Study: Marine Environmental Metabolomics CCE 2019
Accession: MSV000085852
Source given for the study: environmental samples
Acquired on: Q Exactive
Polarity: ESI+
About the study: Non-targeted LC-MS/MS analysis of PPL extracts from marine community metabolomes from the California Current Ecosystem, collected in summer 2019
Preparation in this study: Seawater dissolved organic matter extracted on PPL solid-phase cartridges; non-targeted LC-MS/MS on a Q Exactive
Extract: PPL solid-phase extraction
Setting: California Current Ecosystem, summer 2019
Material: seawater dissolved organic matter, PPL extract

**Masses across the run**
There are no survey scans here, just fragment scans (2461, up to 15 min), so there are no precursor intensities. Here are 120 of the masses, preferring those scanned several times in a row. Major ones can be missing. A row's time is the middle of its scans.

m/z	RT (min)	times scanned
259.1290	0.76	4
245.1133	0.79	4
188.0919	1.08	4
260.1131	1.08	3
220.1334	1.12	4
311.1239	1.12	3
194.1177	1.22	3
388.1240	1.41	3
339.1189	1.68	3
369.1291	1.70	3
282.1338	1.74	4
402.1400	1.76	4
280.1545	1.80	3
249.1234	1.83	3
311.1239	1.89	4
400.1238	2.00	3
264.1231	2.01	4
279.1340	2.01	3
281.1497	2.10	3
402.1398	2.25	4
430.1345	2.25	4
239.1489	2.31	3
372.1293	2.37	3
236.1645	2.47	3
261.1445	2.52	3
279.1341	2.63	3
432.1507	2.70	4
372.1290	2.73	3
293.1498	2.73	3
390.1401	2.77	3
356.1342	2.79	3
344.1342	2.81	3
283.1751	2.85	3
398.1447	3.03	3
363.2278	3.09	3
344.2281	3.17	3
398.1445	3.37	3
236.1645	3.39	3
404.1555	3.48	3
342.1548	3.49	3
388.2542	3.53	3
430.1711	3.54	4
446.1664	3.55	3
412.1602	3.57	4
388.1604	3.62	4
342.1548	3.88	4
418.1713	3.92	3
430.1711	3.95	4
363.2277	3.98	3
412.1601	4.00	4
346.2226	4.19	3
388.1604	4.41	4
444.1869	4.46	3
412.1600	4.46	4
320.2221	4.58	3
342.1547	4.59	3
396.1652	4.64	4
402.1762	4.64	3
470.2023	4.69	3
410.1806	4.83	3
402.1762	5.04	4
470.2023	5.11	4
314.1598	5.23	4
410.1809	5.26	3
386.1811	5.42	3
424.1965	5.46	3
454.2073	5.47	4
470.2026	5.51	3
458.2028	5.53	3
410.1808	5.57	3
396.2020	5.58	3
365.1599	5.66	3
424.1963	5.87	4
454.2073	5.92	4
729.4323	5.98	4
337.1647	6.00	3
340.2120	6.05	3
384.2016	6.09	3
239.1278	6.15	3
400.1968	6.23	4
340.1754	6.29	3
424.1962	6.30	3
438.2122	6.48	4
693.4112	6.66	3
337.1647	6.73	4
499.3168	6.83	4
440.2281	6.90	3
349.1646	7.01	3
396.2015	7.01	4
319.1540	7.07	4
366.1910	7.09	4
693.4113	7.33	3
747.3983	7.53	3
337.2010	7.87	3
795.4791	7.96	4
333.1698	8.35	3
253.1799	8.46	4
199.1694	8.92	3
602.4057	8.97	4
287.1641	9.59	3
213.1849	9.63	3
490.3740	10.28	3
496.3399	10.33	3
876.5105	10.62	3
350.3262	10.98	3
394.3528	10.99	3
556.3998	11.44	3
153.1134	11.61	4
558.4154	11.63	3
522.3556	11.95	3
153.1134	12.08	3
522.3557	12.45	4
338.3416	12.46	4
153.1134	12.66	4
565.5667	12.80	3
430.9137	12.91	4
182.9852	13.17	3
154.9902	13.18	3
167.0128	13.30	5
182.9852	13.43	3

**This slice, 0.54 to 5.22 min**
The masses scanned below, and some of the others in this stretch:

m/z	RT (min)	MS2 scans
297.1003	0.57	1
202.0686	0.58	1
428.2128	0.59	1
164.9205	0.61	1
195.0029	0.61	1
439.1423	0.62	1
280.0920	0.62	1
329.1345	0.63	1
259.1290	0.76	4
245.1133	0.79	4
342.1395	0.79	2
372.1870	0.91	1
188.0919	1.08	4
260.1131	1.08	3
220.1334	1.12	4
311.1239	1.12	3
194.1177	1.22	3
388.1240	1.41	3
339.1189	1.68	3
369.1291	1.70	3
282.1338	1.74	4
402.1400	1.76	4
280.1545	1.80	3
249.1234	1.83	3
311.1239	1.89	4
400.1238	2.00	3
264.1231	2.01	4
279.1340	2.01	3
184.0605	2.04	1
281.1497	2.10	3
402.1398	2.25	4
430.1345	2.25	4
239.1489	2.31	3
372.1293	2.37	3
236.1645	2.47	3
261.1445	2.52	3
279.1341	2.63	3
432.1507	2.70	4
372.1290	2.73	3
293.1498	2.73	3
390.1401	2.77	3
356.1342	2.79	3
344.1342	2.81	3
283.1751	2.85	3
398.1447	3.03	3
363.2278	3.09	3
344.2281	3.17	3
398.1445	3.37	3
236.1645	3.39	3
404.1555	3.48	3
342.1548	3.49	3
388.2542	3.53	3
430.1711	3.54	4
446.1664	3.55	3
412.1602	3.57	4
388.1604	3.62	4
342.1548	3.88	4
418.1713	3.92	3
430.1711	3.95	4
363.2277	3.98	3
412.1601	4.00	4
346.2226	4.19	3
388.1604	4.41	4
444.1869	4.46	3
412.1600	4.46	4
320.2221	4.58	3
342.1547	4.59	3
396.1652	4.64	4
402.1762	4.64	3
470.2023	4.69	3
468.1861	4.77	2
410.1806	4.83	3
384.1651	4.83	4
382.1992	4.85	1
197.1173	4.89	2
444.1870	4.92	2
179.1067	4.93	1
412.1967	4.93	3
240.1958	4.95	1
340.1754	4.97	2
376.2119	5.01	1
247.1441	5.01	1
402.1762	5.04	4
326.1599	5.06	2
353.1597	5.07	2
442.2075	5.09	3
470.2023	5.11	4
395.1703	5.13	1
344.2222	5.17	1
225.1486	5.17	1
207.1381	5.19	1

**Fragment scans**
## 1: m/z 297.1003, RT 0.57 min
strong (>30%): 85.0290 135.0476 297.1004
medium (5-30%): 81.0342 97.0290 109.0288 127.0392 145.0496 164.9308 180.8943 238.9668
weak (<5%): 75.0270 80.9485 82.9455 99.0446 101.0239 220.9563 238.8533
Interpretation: Neutral losses: C6H10O5 to 135.0476. Formula candidates: C11H21O7S+, score 0.65. Top candidate: [M+H]+ of C11H20O7S. Under C11H21O7S+: assigned ions: 145.0496 C6H9O4+, 135.0476 C5H11O2S+, 127.0392 C6H7O3+, 109.0288 C6H5O2+, 99.0446 C5H7O2+, 97.0290 C5H5O2+, 85.0290 C4H5O2+, 81.0342 C5H5O+. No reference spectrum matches.

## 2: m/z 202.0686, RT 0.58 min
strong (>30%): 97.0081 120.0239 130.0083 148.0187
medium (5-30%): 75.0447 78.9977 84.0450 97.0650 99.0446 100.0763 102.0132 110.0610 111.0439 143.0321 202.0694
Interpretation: Ion formula C6H13NNaO5+; adduct and structure open. This scan alone may not settle the call. Some main peaks are unassigned, so the spectrum may be mixed.

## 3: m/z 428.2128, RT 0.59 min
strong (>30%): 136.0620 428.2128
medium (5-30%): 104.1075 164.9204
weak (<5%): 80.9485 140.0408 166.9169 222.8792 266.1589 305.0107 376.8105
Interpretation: Best ion formula, uncertain: C17H34NO11+.
Structure candidates for C17H33NO11 [M+H]+, most likely first:
NCCCCCOC1OC(CO)C(OC2OC(CO)C(O)C(O)C2O)C(O)C1O (0.20)
beta-Glcp-(1->6)-GlcpO[CH2]5NH2, NCCCCCOC1OC(COC2OC(CO)C(O)C(O)C2O)C(O)C(O)C1O (0.10)
NCCCCCOC1OC(C(O)CO)C(OC2OC(CO)C(O)C(O)C2O)C1O (0.08)
beta-Glcp-(1->3)-GlcpO[CH2]5NH2, NCCCCCOC1OC(CO)C(O)C(OC2OC(CO)C(O)C(O)C2O)C1O (0.07)
beta-Manp-(1->2)-ManpO[CH2]5NH2, NCCCCCOC1OC(CO)C(O)C(O)C1OC1OC(CO)C(O)C(O)C1O (0.06)
something else (0.49)
Peaks:
104.1075 = C5H14NO+
136.0620 = C4H10NO4+
428.2128 = C17H34NO11+ (precursor)

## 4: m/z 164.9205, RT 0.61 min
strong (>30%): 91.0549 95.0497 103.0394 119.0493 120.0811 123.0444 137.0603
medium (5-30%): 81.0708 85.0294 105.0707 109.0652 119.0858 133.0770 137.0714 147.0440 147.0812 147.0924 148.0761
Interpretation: No confident formula. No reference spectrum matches.

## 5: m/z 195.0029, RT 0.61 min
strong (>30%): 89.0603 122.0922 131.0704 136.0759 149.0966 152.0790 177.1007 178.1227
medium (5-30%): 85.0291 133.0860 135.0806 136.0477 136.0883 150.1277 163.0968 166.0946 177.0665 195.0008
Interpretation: Ion formula C3H9NaO6P+; adduct and structure open. This ion alone may not settle the call.

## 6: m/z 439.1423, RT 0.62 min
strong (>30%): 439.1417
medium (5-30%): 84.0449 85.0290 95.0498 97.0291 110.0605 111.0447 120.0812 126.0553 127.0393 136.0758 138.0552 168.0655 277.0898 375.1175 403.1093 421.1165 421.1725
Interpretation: Neutral losses: C6H10O5 to 277.0898. Low-mass fragments fit 138.0552 C7H8NO2+, 136.0758 C8H10NO+, 127.0393 C6H7O3+, 126.0553 C6H8NO2+, 120.0812 C8H10N+, 111.0447 C6H7O2+, 110.0605 C6H8NO+, 97.0291 C5H5O2+, 95.0498 C6H7O+, 85.0290 C4H5O2+, 84.0449 C4H6NO+. Possible markers: 136.0758 (tyrosine immonium), 120.0812 (phenylalanine immonium), 84.0449 (glutamate or glutamine fragment). No confident formula. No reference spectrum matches.

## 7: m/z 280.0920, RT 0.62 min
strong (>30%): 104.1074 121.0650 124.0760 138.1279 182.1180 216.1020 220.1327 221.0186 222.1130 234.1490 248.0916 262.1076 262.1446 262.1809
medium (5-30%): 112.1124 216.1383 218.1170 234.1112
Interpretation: Ion formula C8H20NNaO6P+; adduct and structure open. This ion alone may not settle the call.

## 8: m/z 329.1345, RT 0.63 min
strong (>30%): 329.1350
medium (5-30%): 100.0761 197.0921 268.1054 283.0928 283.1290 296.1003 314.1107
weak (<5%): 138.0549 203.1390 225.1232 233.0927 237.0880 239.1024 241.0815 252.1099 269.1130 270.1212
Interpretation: Tentatively CC=C(NC1=C(OC)C(=NCC(=O)O)CC(O)(CO)C1)C(=O)O (C14H20N2O7, [M+H]+).
Structure candidates for C14H20N2O7 [M+H]+, most likely first:
CC=C(NC1=C(OC)C(=NCC(=O)O)CC(O)(CO)C1)C(=O)O (0.56)
COC1=C(NCC(=O)O)CC(=CO)C=C1NC(C(=O)O)C(C)O (0.09)
something else (0.35)
Peaks:
100.0761 = C5H10NO+
138.0549 = C7H8NO2+ (C7H13NO5 lost)
197.0921 = C9H13N2O3+ (C5H8O4 lost)
233.0927 = C12H13N2O3+
237.0880 = C11H13N2O4+ (C3H8O3 lost)
270.1212 = C12H18N2O5+•
283.0928 = C12H15N2O6+ (C2H6O lost)
283.1290 = C13H19N2O5+ (CH2O2 lost)
329.1350 = C14H21N2O7+ (precursor)

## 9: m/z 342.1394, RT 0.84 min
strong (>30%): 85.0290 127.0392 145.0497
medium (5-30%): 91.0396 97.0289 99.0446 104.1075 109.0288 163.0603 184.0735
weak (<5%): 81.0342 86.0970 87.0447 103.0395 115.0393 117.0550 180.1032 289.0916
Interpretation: Ion C12H24NO10+, likely [M+NH4]+ of C12H20O10; structure open.
Peaks:
81.0342 = C5H5O+
85.0290 = C4H5O2+
87.0447 = C4H7O2+
91.0396 = C3H7O3+
97.0289 = C5H5O2+
99.0446 = C5H7O2+
109.0288 = C6H5O2+
127.0392 = C6H7O3+
145.0497 = C6H9O4+ (C6H15NO6 lost)
163.0603 = C6H11O5+ (C6H13NO5 lost)
180.1032 = C10H14NO2+

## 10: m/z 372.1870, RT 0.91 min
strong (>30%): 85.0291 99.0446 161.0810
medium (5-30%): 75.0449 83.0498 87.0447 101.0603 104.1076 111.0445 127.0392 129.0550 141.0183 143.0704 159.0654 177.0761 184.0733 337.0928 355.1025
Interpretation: Ion C14H30NO10+, likely [M+NH4]+ of C14H26O10; structure open. Likely class: Organooxygen compounds.
Peaks:
75.0449 = C3H7O2+
83.0498 = C5H7O+
85.0291 = C4H5O2+
87.0447 = C4H7O2+
99.0446 = C5H7O2+
101.0603 = C5H9O2+
111.0445 = C6H7O2+
127.0392 = C6H7O3+
129.0550 = C6H9O3+
141.0183 = C6H5O4+
143.0704 = C7H11O3+
159.0654 = C7H11O4+
161.0810 = C7H13O4+
177.0761 = C7H13O5+ (C7H17NO5 lost)

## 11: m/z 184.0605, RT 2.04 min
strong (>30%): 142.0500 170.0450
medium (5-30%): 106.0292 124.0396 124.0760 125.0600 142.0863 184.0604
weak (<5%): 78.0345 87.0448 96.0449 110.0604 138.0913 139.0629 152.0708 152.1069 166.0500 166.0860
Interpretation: Ion C8H10NO4+, likely [M+H]+ of C8H9NO4; structure open. Likely class: Pyridines and derivatives.
Structure candidates for C8H9NO4 [M+H]+, most likely first:
methyl 5-(dihydroxymethyl)pyridine-2-carboxylate, COC(=O)c1ccc(C(O)O)cn1 (0.16)
something else (0.84)
Peaks:
78.0345 = C5H4N+ (C3H6O4 lost)
106.0292 = C6H4NO+ (C2H6O3 lost)
110.0604 = C6H8NO+ (C2H2O3 lost)
124.0396 = C6H6NO2+ (C2H4O2 lost)
125.0600 = C7H9O2+ (CHNO2 lost)
142.0500 = C6H8NO3+ (C2H2O lost)
166.0500 = C8H8NO3+ (H2O lost)
170.0450 = C7H8NO4+ (CH2 lost)
184.0604 = C8H10NO4+ (precursor)

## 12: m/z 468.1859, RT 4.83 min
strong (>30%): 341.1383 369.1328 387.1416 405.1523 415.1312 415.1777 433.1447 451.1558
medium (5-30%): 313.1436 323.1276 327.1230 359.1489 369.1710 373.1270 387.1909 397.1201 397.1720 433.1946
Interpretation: Ion C22H30NO10+, likely [M+NH4]+ of C22H26O10; structure open.

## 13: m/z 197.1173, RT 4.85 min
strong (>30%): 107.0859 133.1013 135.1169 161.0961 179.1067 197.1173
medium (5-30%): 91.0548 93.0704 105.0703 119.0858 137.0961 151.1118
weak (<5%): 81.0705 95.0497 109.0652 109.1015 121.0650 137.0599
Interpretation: Loliolide, C11H16O3, [M+H]+, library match (level 2). SMILES CC1(C)CC(O)CC2(C)OC(=O)C=C12. (Organoheterocyclic compounds > Benzofurans).
Peaks:
81.0705 = C6H9+ (C5H8O3 lost)
91.0548 = C7H7+ (C4H10O3 lost)
93.0704 = C7H9+ (C4H8O3 lost)
95.0497 = C6H7O+ (C5H10O2 lost)
105.0703 = C8H9+ (C3H8O3 lost)
107.0859 = C8H11+ (C3H6O3 lost)
109.0652 = C7H9O+ (C4H8O2 lost)
109.1015 = C8H13+ (C3H4O3 lost)
119.0858 = C9H11+ (C2H6O3 lost)
121.0650 = C8H9O+ (C3H8O2 lost)
135.1169 = C10H15+ (CH2O3 lost)
137.0599 = C8H9O2+ (C3H8O lost)
137.0961 = C9H13O+ (C2H4O2 lost)
151.1118 = C10H15O+ (CH2O2 lost)
161.0961 = C11H13O+ (2 H2O lost)
179.1067 = C11H15O2+ (H2O lost)
197.1173 = C11H17O3+ (precursor)

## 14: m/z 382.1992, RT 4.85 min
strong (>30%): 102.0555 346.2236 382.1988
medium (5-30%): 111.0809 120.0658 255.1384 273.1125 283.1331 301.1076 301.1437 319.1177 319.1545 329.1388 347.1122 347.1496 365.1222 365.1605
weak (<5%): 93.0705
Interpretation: Reads as calcium adduct ion (CaC15H33N3O4Na+).

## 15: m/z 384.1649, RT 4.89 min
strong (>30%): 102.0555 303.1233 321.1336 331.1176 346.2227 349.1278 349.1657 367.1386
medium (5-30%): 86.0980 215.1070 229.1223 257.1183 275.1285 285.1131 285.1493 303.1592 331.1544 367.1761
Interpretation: Ion formula C18H26NO8+; adduct and structure open.
Peaks:
215.1070 = C14H15O2+ (C4H11NO6 lost)
229.1223 = C15H17O2+ (C3H9NO6 lost)
257.1183 = C16H17O3+
275.1285 = C16H19O4+ (C2H7NO4 lost)
285.1131 = C17H17O4+
303.1233 = C17H19O5+
321.1336 = C17H21O6+ (CH5NO2 lost)

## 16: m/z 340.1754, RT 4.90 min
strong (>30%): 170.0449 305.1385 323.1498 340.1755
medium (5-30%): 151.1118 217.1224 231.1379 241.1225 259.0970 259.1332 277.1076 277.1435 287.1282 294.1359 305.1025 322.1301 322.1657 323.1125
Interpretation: Ion formula C17H26NO6+; adduct and structure open.
Peaks:
151.1118 = C10H15O+ (C7H11NO5 lost)
170.0449 = C7H8NO4+ (C10H18O2 lost)
217.1224 = C14H17O2+ (C3H9NO4 lost)
241.1225 = C16H17O2+
259.0970 = C15H15O4+
259.1332 = C16H19O3+
277.1076 = C15H17O5+
287.1282 = C17H19O4+ (2 H2O + NH3 lost)
305.1385 = C17H21O5+ (H2O + NH3 lost)
322.1657 = C17H24NO5+ (H2O lost)
323.1498 = C17H23O6+ (NH3 lost)
340.1755 = C17H26NO6+ (precursor)

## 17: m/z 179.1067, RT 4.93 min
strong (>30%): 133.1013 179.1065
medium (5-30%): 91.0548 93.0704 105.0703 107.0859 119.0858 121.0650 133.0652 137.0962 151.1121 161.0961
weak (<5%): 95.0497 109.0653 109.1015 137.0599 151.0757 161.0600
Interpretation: Comes out with scan 13, and together they fit one molecule, C11H16O3, as [M+H]+ there and [M+H-H2O]+ here. That would make the ion C11H15O2+.
Peaks:
91.0548 = C7H7+ (C4H8O2 lost)
93.0704 = C7H9+ (C4H6O2 lost)
95.0497 = C6H7O+ (C5H8O lost)
105.0703 = C8H9+ (C3H6O2 lost)
107.0859 = C8H11+ (C3H4O2 lost)
109.0653 = C7H9O+ (C4H6O lost)
109.1015 = C8H13+ (C3H2O2 lost)
119.0858 = C9H11+ (C2H4O2 lost)
121.0650 = C8H9O+ (C3H6O lost)
133.0652 = C9H9O+ (C2H6O lost)
137.0599 = C8H9O2+ (C3H6 lost)
137.0962 = C9H13O+ (C2H2O lost)
151.0757 = C9H11O2+ (C2H4 lost)
151.1121 = C10H15O+ (CO lost)
161.0961 = C11H13O+ (H2O lost)
179.1065 = C11H15O2+ (precursor)

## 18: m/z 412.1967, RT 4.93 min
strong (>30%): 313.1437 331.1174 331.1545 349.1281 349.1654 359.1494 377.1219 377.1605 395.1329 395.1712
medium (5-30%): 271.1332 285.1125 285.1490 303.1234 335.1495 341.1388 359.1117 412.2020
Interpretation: Ion C20H30NO8+, likely [M+NH4]+ of C20H26O8; structure open.
Peaks:
271.1332 = C17H19O3+
285.1125 = C17H17O4+
285.1490 = C18H21O3+
303.1234 = C17H19O5+
313.1437 = C19H21O4+
331.1545 = C19H23O5+
335.1495 = C18H23O6+ (C2H7NO2 lost)
341.1388 = C20H21O5+
349.1654 = C19H25O6+ (CH5NO2 lost)
359.1494 = C20H23O6+ (2 H2O + NH3 lost)
377.1605 = C20H25O7+ (H2O + NH3 lost)
395.1712 = C20H27O8+ (NH3 lost)
412.2020 = C20H30NO8+ (precursor)

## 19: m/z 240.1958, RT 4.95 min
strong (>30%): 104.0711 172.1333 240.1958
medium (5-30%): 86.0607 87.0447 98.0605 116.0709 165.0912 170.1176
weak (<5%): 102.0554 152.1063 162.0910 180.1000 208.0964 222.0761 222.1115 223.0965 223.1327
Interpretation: Ion C14H26NO2+, likely [M+H]+ of C14H25NO2; structure open.
Structure candidates for C14H25NO2 [M+H]+, most likely first:
CC(C)=CCN(CC=C(C)C)CCCC(=O)O (in silico) (0.11)
something else (0.89)
Peaks:
86.0607 = C4H8NO+ (C10H18O lost)
87.0447 = C4H7O2+ (C10H19N lost)
98.0605 = C5H8NO+ (C9H18O lost)
104.0711 = C4H10NO2+ (C10H16 lost)
116.0709 = C5H10NO2+ (C9H16 lost)
170.1176 = C9H16NO2+ (C5H10 lost)
172.1333 = C9H18NO2+ (C5H8 lost)
240.1958 = C14H26NO2+ (precursor)

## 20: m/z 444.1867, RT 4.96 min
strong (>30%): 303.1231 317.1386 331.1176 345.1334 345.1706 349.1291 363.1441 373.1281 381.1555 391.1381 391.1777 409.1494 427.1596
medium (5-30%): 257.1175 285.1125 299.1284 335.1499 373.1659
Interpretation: Ion C20H30NO10+, likely [M+NH4]+ of C20H26O10; structure open.
Peaks:
285.1125 = C17H17O4+
299.1284 = C18H19O4+
303.1231 = C17H19O5+
317.1386 = C18H21O5+
335.1499 = C18H23O6+ (C2H7NO4 lost)
349.1291 = C18H21O7+
363.1441 = C19H23O7+
381.1555 = C19H25O8+ (CH5NO2 lost)

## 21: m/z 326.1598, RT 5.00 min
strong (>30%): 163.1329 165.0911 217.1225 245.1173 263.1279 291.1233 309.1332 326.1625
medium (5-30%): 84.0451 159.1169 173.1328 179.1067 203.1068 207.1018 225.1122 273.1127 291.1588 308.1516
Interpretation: Ion C16H24NO6+, likely [M+NH4]+ of C16H20O6; structure open.
Peaks:
159.1169 = C12H15+ (C4H9NO6 lost)
163.1329 = C8H19O3+ (C8H5NO3 lost)
165.0911 = C10H13O2+ (C6H11NO4 lost)
173.1328 = C13H17+ (C3H7NO6 lost)
179.1067 = C11H15O2+ (C5H9NO4 lost)
203.1068 = C13H15O2+ (C3H9NO4 lost)
207.1018 = C12H15O3+ (C4H9NO3 lost)
217.1225 = C14H17O2+ (C2H7NO4 lost)
225.1122 = C12H17O4+ (C4H7NO2 lost)
245.1173 = C15H17O3+
263.1279 = C15H19O4+ (CH5NO2 lost)
273.1127 = C16H17O4+ (2 H2O + NH3 lost)
291.1233 = C16H19O5+ (H2O + NH3 lost)
326.1625 = C16H24NO6+ (precursor)

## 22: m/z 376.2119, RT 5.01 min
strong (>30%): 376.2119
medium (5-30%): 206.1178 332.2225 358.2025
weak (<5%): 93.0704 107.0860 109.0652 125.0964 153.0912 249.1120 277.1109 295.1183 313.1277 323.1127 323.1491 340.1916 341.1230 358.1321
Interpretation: Ion C21H30NO5+, likely [M+H]+ of C21H29NO5; structure open.
Peaks:
93.0704 = C7H9+
107.0860 = C8H11+
109.0652 = C7H9O+
125.0964 = C8H13O+
153.0912 = C9H13O2+
206.1178 = C12H16NO2+ (C9H14O3 lost)
332.2225 = C20H30NO3+ (CO2 lost)
340.1916 = C21H26NO3+ (2 H2O lost)
358.2025 = C21H28NO4+ (H2O lost)
376.2119 = C21H30NO5+ (precursor)

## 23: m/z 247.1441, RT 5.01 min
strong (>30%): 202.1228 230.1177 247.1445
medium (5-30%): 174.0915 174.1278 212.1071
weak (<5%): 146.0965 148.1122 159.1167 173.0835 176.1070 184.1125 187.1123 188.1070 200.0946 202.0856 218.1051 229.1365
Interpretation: Ion formula C14H19N2O2+; adduct and structure open.
Peaks:
174.0915 = C11H12NO+ (C3H7NO lost)
174.1278 = C12H16N+ (C2H3NO2 lost)
176.1070 = C11H14NO+ (C3H5NO lost)
202.1228 = C13H16NO+ (CH3NO lost)
212.1071 = C14H14NO+ (H2O + NH3 lost)
230.1177 = C14H16NO2+ (NH3 lost)
247.1445 = C14H19N2O2+ (precursor)

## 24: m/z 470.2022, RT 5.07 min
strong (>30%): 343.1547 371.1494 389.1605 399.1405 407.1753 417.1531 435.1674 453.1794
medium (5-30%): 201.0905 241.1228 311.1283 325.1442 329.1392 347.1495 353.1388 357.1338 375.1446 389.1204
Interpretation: Ion C22H32NO10+, likely [M+NH4]+ of C22H28O10; structure open.
Peaks:
241.1228 = C16H17O2+
311.1283 = C19H19O4+
325.1442 = C20H21O4+
329.1392 = C19H21O5+
343.1547 = C20H23O5+
347.1495 = C19H23O6+ (C3H9NO4 lost)
353.1388 = C21H21O5+
357.1338 = C20H21O6+
371.1494 = C21H23O6+
375.1446 = C20H23O7+
389.1605 = C21H25O7+
435.1674 = C22H27O9+ (H2O + NH3 lost)

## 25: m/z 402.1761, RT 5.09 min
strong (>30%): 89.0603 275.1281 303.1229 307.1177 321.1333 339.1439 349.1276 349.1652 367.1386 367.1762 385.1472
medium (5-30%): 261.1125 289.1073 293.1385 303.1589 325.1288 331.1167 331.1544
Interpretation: Ion C18H28NO9+, likely [M+NH4]+ of C18H24O9; structure open.

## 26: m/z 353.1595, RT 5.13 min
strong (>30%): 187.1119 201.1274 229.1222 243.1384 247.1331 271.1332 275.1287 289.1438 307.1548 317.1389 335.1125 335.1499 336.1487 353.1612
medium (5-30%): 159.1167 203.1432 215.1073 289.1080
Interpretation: Ion formula C18H25O7+; adduct and structure open.
Peaks:
159.1167 = C12H15+ (C6H10O7 lost)
187.1119 = C13H15O+ (C5H10O6 lost)
201.1274 = C14H17O+ (C4H8O6 lost)
203.1432 = C14H19O+ (C4H6O6 lost)
215.1073 = C14H15O2+ (C4H10O5 lost)
243.1384 = C16H19O2+ (C2H6O5 lost)
247.1331 = C15H19O3+ (C3H6O4 lost)
271.1332 = C17H19O3+
275.1287 = C16H19O4+ (C2H6O3 lost)
289.1080 = C16H17O5+
289.1438 = C17H21O4+ (CH2O2 + H2O lost)
307.1548 = C17H23O5+ (CH2O2 lost)
317.1389 = C18H21O5+ (2 H2O lost)
335.1499 = C18H23O6+ (H2O lost)
353.1612 = C18H25O7+ (precursor)

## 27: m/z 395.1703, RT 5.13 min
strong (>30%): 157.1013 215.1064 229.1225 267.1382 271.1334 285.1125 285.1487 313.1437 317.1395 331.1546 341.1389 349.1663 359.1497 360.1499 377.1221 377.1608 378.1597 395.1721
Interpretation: Ion formula C20H27O8+; adduct and structure open. Likely class: Prenol lipids.
Peaks:
157.1013 = C12H13+
229.1225 = C15H17O2+ (C5H10O6 lost)
267.1382 = C18H19O2+
271.1334 = C17H19O3+ (C3H8O5 lost)
285.1125 = C17H17O4+
285.1487 = C18H21O3+ (C2H6O5 lost)
313.1437 = C19H21O4+
317.1395 = C18H21O5+ (C2H6O3 lost)
331.1546 = C19H23O5+ (CH2O2 + H2O lost)
341.1389 = C20H21O5+ (3 H2O lost)
349.1663 = C19H25O6+ (CH2O2 lost)
359.1497 = C20H23O6+ (2 H2O lost)
377.1608 = C20H25O7+ (H2O lost)
395.1721 = C20H27O8+ (precursor)

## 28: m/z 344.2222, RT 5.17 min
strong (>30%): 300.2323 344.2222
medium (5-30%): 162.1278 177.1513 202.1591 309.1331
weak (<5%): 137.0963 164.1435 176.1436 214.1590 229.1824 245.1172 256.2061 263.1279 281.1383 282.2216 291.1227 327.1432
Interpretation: Ion formula C21H30NO3+; adduct and structure open.

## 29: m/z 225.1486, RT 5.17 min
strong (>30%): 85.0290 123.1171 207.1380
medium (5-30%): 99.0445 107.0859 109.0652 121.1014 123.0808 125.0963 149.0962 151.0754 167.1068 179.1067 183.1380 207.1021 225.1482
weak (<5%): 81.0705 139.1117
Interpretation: Ion C13H21O3+, likely [M+H]+ of C13H20O3; structure open.
Peaks:
81.0705 = C6H9+ (C7H12O3 lost)
85.0290 = C4H5O2+ (C9H16O lost)
99.0445 = C5H7O2+ (C8H14O lost)
107.0859 = C8H11+ (C5H10O3 lost)
109.0652 = C7H9O+ (C6H12O2 lost)
123.0808 = C8H11O+ (C5H10O2 lost)
123.1171 = C9H15+ (C4H6O3 lost)
125.0963 = C8H13O+ (C5H8O2 lost)
139.1117 = C9H15O+ (C4H6O2 lost)
149.0962 = C10H13O+ (C3H8O2 lost)
151.0754 = C9H11O2+ (C4H10O lost)
167.1068 = C10H15O2+ (C3H6O lost)
179.1067 = C11H15O2+ (C2H6O lost)
183.1380 = C11H19O2+ (C2H2O lost)
207.1380 = C13H19O2+ (H2O lost)
225.1482 = C13H21O3+ (precursor)

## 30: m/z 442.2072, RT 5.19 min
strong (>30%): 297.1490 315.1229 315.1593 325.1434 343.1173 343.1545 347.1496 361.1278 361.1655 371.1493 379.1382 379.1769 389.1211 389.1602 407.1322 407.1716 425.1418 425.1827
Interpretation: Ion C21H32NO9+, likely [M+NH4]+ of C21H28O9; structure open.
Peaks:
297.1490 = C19H21O3+
315.1229 = C18H19O5+
315.1593 = C19H23O4+
343.1545 = C20H23O5+
347.1496 = C19H23O6+
361.1655 = C20H25O6+
371.1493 = C21H23O6+
379.1769 = C20H27O7+ (CH5NO2 lost)
389.1602 = C21H25O7+ (2 H2O + NH3 lost)
407.1716 = C21H27O8+ (H2O + NH3 lost)
425.1827 = C21H29O9+ (NH3 lost)

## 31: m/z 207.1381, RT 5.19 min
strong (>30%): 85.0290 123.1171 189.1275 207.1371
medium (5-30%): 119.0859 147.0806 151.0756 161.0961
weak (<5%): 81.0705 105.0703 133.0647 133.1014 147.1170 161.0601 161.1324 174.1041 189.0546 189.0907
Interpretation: Elutes with scan 29, and the two masses fit one molecule, C13H20O3, as [M+H]+ there and [M+H-H2O]+ here. The ion is then C13H19O2+.
Peaks:
85.0290 = C4H5O2+ (C9H14 lost)
119.0859 = C9H11+ (C4H8O2 lost)
123.1171 = C9H15+ (C4H4O2 lost)
147.0806 = C10H11O+ (C3H8O lost)
151.0756 = C9H11O2+ (C4H8 lost)
161.0961 = C11H13O+ (C2H6O lost)
189.1275 = C13H17O+ (H2O lost)
207.1371 = C13H19O2+ (precursor)

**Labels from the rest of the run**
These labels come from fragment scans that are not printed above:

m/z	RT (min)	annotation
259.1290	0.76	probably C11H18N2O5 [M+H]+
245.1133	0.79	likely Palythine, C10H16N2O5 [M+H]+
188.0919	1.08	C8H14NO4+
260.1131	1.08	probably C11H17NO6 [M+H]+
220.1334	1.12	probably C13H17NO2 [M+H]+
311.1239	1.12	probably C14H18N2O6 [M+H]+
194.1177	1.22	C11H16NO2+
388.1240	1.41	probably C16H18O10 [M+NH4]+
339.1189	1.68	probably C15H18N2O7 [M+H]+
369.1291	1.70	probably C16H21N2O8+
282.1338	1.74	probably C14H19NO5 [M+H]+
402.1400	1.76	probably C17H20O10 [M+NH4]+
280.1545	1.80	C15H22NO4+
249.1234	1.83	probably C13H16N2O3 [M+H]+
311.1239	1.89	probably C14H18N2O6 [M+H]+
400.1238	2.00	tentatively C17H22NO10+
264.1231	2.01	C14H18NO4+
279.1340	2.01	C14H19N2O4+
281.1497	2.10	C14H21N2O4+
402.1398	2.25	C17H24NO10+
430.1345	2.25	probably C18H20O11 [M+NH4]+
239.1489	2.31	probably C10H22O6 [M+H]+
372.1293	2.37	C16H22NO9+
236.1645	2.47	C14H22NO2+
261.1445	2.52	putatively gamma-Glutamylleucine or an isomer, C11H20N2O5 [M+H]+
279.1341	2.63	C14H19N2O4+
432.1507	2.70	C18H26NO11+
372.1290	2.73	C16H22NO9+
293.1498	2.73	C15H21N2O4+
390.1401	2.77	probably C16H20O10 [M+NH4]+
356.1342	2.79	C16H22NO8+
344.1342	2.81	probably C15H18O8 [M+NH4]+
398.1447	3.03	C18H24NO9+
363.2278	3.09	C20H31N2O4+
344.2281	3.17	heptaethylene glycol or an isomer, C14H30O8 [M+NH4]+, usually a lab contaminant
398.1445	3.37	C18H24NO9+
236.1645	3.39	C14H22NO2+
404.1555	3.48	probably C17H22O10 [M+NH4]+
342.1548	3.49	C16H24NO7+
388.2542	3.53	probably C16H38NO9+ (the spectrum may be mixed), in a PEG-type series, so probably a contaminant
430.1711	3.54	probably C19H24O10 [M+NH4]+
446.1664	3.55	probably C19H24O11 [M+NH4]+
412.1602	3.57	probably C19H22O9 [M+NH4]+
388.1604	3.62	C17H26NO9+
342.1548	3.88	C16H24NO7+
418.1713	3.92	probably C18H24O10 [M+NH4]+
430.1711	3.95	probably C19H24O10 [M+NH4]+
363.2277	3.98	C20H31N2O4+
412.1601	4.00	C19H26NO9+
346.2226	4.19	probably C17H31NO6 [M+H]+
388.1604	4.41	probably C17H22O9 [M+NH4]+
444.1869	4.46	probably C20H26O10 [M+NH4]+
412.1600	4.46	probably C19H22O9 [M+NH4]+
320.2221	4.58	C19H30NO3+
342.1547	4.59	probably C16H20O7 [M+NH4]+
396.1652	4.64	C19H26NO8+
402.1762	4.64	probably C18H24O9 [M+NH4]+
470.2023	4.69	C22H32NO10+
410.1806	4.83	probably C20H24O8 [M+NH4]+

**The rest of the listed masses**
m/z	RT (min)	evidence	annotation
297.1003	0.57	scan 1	not assigned
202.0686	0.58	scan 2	probably C6H13NNaO5+ (the spectrum may be mixed)
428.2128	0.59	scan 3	tentatively C17H34NO11+
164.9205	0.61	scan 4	not assigned
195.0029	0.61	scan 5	probably C3H9NaO6P+
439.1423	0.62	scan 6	not assigned
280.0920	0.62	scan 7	probably C8H20NNaO6P+
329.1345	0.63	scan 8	tentatively CC=C(NC1=C(OC)C(=NCC(=O)O)CC(O)(CO)C1)C(=O)O, C14H20N2O7 [M+H]+
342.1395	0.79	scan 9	probably C12H20O10 [M+NH4]+
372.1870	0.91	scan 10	probably C14H26O10 [M+NH4]+
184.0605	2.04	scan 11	probably C8H9NO4 [M+H]+
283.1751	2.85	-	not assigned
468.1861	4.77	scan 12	probably C22H26O10 [M+NH4]+
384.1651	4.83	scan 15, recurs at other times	C18H26NO8+ (perhaps background, or a peak's tail)
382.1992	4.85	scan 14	probably a calcium adduct ion
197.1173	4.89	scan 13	putatively Loliolide, C11H16O3 [M+H]+
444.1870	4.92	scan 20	probably C20H26O10 [M+NH4]+
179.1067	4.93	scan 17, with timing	probably [M+H-H2O]+ of the molecule that gives 197.1173 (putatively Loliolide)
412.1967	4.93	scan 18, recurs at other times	probably C20H26O8 [M+NH4]+ (perhaps background, or a peak's tail)
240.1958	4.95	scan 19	probably C14H25NO2 [M+H]+
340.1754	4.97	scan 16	C17H26NO6+
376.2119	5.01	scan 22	probably C21H29NO5 [M+H]+
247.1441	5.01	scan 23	C14H19N2O2+
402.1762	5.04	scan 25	probably C18H24O9 [M+NH4]+
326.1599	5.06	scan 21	probably C16H20O6 [M+NH4]+
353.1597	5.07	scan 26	C18H25O7+
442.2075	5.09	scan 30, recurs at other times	probably C21H28O9 [M+NH4]+ (perhaps background, or a peak's tail)
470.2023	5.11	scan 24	probably C22H28O10 [M+NH4]+
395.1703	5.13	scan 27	C20H27O8+
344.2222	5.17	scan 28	probably C21H30NO3+
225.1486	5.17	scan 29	probably C13H20O3 [M+H]+
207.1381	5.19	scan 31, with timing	probably [M+H-H2O]+ of the molecule that gives 225.1486 (C13H20O3)

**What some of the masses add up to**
- At 4.89 min, 2 masses probably come from one molecule, putatively Loliolide (C11H16O3): 197.1173 [M+H]+ and 179.1067 [M+H-H2O]+.
- At 5.17 min, 2 masses probably come from one molecule, C13H20O3: 225.1486 [M+H]+ and 207.1381 [M+H-H2O]+.